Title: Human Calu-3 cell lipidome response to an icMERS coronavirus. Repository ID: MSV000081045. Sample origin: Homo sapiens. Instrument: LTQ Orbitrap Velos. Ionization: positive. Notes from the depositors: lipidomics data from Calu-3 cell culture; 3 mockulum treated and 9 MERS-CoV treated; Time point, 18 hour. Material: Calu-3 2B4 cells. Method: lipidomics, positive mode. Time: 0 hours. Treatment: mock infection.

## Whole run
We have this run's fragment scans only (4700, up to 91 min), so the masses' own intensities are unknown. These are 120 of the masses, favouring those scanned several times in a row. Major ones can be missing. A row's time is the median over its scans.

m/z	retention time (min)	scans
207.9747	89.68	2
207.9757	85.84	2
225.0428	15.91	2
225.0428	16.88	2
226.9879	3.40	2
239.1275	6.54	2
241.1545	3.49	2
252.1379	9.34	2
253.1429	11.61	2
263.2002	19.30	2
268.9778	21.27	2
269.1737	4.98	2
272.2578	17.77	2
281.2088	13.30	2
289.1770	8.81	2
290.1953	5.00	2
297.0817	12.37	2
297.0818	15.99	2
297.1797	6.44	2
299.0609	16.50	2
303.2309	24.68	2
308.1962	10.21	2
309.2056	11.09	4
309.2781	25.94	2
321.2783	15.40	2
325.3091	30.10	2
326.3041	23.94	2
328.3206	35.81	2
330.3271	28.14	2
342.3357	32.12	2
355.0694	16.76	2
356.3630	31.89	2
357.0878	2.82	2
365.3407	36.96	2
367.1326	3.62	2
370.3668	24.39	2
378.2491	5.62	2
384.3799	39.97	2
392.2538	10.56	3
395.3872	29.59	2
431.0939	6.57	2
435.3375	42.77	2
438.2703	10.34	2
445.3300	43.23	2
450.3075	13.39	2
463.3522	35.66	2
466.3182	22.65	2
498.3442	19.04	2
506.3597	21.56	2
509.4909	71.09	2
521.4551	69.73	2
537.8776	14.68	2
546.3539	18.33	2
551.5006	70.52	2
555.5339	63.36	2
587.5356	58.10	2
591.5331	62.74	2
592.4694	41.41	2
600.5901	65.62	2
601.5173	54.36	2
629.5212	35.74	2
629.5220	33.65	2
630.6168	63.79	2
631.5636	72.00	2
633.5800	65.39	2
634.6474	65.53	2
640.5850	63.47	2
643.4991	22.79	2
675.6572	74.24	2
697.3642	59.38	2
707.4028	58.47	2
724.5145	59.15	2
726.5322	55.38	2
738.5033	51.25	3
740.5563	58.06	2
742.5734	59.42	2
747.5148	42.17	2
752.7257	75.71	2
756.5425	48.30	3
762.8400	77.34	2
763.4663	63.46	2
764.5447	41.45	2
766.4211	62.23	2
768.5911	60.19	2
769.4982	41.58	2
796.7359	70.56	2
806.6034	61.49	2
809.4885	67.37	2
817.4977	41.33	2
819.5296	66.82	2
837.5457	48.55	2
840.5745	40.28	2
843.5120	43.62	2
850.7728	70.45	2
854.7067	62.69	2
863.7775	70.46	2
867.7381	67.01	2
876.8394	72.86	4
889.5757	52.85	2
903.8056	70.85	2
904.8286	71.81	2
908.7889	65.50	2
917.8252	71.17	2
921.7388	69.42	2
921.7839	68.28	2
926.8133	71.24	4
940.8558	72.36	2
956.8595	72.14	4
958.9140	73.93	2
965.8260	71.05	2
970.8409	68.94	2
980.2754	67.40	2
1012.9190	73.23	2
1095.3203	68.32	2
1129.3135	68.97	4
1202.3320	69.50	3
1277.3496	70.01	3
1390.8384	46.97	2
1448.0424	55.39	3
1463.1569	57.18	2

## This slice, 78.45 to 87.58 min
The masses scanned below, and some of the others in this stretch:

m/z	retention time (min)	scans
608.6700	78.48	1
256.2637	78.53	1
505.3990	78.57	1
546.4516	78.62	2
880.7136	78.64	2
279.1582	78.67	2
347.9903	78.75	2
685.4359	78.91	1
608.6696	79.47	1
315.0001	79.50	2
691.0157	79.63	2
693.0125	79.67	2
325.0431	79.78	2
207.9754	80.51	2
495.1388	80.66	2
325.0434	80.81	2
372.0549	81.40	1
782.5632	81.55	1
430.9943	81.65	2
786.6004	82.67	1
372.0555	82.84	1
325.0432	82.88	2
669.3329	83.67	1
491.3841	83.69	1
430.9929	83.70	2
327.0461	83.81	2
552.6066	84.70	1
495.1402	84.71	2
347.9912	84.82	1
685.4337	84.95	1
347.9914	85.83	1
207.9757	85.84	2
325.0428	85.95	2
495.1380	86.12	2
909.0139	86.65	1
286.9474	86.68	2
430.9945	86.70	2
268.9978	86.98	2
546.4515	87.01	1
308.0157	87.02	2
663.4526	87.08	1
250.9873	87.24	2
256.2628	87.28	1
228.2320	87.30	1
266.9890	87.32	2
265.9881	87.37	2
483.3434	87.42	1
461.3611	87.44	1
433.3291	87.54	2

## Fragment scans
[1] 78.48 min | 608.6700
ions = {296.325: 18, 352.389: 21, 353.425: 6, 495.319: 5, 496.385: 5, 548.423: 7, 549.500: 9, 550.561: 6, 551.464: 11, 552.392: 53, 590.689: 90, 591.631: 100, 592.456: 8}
Tentative composition C41H86NO+. A better scan would help confirm this.

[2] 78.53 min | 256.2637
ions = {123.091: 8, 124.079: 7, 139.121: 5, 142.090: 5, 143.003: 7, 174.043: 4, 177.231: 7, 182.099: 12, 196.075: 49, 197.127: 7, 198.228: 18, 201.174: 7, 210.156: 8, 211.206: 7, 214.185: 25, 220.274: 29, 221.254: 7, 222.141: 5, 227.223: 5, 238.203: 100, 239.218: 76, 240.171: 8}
Tentative composition C16H34NO+. A better scan would help confirm this. Some main peaks are unassigned, so the spectrum may be mixed.

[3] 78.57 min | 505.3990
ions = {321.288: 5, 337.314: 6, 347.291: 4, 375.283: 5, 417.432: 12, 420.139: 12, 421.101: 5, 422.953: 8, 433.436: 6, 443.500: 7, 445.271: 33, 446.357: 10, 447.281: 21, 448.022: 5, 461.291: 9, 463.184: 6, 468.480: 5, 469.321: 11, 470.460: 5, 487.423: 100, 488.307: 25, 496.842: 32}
Tentative composition C30H53N2O4+. A better scan would help confirm this. Some main peaks are unassigned, so the spectrum may be mixed.

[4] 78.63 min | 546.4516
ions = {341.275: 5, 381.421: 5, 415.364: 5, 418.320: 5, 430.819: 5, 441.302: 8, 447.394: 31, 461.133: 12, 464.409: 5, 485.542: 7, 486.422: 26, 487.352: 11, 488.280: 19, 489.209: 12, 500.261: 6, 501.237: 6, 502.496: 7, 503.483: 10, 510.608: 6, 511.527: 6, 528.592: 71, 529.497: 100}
Tentative composition C34H60NO4+. A better scan would help confirm this.

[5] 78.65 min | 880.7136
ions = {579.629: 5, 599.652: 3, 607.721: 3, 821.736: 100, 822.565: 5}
Tentative composition C50H100NNaO7P+. A better scan would help confirm this. Some main peaks are unassigned, so the spectrum may be mixed.

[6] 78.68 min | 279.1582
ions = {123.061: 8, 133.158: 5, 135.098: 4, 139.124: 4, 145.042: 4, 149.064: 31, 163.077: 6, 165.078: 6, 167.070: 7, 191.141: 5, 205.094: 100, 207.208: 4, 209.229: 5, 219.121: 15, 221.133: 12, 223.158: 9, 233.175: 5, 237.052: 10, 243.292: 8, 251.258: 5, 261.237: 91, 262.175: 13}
Ion formula C16H23O4+; adduct and structure open. A better scan would help confirm this. Some main peaks are unassigned, so the spectrum may be mixed.

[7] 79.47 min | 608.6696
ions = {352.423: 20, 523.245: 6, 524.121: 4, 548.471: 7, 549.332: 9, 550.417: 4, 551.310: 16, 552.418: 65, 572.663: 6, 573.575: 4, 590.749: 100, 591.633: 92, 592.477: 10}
Likely inorganic or metal-containing ion. (p = 0.80)

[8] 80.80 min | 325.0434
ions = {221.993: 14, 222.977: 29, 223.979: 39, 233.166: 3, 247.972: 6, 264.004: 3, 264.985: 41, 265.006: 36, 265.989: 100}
Likely calcium adduct ion: CaC16H15NO2S+. (p = 0.63)

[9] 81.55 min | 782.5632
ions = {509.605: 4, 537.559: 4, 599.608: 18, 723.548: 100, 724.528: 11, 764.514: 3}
Ion formula C42H82NNaO8P+; adduct and structure open. A better scan would help confirm this.

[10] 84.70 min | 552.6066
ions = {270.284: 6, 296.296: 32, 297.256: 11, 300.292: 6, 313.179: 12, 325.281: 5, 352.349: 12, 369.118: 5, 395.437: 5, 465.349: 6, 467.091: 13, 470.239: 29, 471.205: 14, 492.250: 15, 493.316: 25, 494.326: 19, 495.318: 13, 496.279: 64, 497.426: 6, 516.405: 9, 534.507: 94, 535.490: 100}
Tentative composition C37H78NO+.

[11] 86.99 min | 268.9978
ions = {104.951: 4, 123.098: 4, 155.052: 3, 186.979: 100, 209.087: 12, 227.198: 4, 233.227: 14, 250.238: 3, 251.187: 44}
Likely salt cluster ion: C6H9O6Na4+. A better scan would help confirm this. (p = 0.95)

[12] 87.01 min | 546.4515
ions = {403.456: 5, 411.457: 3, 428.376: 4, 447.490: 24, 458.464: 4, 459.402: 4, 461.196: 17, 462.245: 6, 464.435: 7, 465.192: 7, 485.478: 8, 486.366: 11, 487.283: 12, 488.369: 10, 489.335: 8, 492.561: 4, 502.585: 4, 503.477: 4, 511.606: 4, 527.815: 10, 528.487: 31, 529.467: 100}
Tentative composition C34H60NO4+. A better scan would help confirm this. Some main peaks are unassigned, so the spectrum may be mixed.

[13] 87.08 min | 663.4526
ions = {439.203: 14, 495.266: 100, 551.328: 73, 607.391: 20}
[M+H]+ of C42H63O4P; best candidate, uncertain: Tris(2,4-di-tert-butylphenyl)phosphate, CC(C)(C)c1ccc(OP(=O)(Oc2ccc(C(C)(C)C)cc2C(C)(C)C)Oc2ccc(C(C)(C)C)cc2C(C)(C)C)c(C(C)(C)C)c1. (p = 0.54). Class: Organic phosphoric acids and derivatives.
Chance of each structure for C42H63O4P [M+H]+: Tris(2,4-di-tert-butylphenyl)phosphate, CC(C)(C)c1ccc(OP(=O)(Oc2ccc(C(C)(C)C)cc2C(C)(C)C)Oc2ccc(C(C)(C)C)cc2C(C)(C)C)c(C(C)(C)C)c1: 54% | tris(3,5-ditert-butylphenyl) phosphate, CC(C)(C)c1cc(OP(=O)(Oc2cc(C(C)(C)C)cc(C(C)(C)C)c2)Oc2cc(C(C)(C)C)cc(C(C)(C)C)c2)cc(C(C)(C)C)c1: 4% | something else: 42%
Peak assignments: m/z 607.391 C38H56O4P+ | m/z 551.328 C34H48O4P+ | m/z 495.266 C30H40O4P+ | m/z 439.203 C26H32O4P+

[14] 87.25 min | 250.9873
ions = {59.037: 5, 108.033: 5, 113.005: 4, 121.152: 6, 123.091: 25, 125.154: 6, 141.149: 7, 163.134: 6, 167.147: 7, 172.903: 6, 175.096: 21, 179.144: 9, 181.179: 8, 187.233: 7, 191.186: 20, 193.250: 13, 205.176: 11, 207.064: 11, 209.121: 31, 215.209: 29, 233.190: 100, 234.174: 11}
Likely inorganic or metal-containing ion. A better scan would help confirm this. (p = 0.78)

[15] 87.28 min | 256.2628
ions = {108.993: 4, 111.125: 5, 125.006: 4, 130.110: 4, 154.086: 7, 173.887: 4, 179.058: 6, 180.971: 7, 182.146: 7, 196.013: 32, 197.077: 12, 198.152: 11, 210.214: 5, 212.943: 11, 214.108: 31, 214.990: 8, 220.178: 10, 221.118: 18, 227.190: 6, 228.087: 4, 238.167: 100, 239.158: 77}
Tentative composition C16H34NO+. Some main peaks are unassigned, so the spectrum may be mixed.

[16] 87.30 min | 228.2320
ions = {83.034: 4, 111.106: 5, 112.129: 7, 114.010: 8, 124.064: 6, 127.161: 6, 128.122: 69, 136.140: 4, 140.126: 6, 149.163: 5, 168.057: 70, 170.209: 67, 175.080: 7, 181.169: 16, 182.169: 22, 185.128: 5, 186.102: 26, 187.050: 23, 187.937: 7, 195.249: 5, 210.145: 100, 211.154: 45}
Tentative composition C14H30NO+. A better scan would help confirm this. Some main peaks are unassigned, so the spectrum may be mixed.

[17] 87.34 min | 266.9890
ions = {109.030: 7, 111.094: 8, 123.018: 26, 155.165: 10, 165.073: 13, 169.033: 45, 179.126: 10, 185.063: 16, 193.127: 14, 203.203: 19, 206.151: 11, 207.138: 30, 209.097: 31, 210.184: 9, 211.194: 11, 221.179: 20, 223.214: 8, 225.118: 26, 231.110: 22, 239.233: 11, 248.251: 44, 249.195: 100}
Likely inorganic or metal-containing ion. A better scan would help confirm this. (p = 0.78)

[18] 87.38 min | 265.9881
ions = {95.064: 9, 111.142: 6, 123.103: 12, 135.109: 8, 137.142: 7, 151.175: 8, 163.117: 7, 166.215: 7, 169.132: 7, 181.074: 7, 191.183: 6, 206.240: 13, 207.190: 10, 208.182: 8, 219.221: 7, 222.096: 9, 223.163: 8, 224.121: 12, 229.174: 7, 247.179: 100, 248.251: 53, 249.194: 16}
Likely inorganic or metal-containing ion. A better scan would help confirm this. (p = 0.78)

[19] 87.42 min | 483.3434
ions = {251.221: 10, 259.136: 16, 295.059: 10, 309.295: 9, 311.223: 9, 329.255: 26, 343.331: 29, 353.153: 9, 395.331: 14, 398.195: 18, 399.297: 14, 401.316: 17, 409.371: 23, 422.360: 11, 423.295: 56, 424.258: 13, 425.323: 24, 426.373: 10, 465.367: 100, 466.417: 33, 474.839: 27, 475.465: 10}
Tentative composition C29H48NaO4+. This ion alone may not settle the call.

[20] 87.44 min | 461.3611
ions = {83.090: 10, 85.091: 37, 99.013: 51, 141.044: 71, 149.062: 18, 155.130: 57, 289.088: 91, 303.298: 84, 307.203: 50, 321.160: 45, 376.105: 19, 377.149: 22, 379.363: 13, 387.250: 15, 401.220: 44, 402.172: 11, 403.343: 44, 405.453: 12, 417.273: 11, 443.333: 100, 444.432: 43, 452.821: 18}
Tentative composition C29H49O4+. A better scan would help confirm this. Some main peaks are unassigned, so the spectrum may be mixed.

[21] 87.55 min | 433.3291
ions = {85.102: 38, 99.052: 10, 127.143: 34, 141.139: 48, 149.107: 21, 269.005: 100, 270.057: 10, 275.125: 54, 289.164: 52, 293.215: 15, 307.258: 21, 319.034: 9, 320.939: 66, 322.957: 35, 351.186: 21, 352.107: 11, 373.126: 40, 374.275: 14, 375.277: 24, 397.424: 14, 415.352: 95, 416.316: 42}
Tentative composition C27H45O4+. A better scan would help confirm this. Some main peaks are unassigned, so the spectrum may be mixed.

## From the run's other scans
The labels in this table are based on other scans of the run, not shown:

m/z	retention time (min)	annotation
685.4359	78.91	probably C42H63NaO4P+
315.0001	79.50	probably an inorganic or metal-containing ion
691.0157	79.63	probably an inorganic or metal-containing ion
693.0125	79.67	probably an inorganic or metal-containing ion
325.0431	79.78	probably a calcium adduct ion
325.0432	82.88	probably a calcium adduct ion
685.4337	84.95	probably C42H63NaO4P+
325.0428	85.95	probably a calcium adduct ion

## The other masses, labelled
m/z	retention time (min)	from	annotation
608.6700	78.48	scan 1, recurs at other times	tentatively C41H86NO+ (perhaps background, or a peak's tail)
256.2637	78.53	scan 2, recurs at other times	tentatively C16H34NO+ (the spectrum may be mixed) (perhaps background, or a peak's tail)
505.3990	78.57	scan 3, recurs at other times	tentatively C30H53N2O4+ (the spectrum may be mixed) (perhaps background, or a peak's tail)
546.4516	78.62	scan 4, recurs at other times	tentatively C34H60NO4+ (perhaps background, or a peak's tail)
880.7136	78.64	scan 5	tentatively C50H100NNaO7P+ (the spectrum may be mixed)
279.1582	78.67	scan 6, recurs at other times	probably C16H23O4+ (the spectrum may be mixed) (perhaps background, or a peak's tail)
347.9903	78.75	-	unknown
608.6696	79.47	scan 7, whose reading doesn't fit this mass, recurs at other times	unknown (perhaps background, or a peak's tail)
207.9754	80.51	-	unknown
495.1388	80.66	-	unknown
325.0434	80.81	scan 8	probably a calcium adduct ion
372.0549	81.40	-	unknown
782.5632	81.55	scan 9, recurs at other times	probably C42H82NNaO8P+ (perhaps background, or a peak's tail)
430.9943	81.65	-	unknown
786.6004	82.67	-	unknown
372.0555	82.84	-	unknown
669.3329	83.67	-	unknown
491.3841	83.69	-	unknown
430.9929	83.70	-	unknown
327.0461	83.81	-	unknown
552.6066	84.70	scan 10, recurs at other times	tentatively C37H78NO+ (perhaps background, or a peak's tail)
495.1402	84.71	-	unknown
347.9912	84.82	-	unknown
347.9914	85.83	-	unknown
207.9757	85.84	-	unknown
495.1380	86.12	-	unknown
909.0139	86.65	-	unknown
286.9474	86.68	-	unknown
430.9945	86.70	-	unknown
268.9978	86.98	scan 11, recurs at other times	probably a salt cluster ion (perhaps background, or a peak's tail)
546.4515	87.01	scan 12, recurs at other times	tentatively C34H60NO4+ (the spectrum may be mixed) (perhaps background, or a peak's tail)
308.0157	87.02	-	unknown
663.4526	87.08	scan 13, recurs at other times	tentatively Tris(2,4-di-tert-butylphenyl)phosphate, C42H63O4P [M+H]+, usually a lab contaminant (perhaps background, or a peak's tail)
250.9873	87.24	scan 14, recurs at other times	probably an inorganic or metal-containing ion (perhaps background, or a peak's tail)
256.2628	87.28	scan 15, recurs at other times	tentatively C16H34NO+ (the spectrum may be mixed) (perhaps background, or a peak's tail)
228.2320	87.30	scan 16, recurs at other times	tentatively C14H30NO+ (the spectrum may be mixed) (perhaps background, or a peak's tail)
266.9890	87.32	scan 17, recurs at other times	probably an inorganic or metal-containing ion (perhaps background, or a peak's tail)
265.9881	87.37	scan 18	probably an inorganic or metal-containing ion
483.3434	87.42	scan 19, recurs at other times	tentatively C29H48NaO4+ (perhaps background, or a peak's tail)
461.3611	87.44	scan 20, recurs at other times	tentatively C29H49O4+ (the spectrum may be mixed) (perhaps background, or a peak's tail)
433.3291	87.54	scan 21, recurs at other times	tentatively C27H45O4+ (the spectrum may be mixed) (perhaps background, or a peak's tail)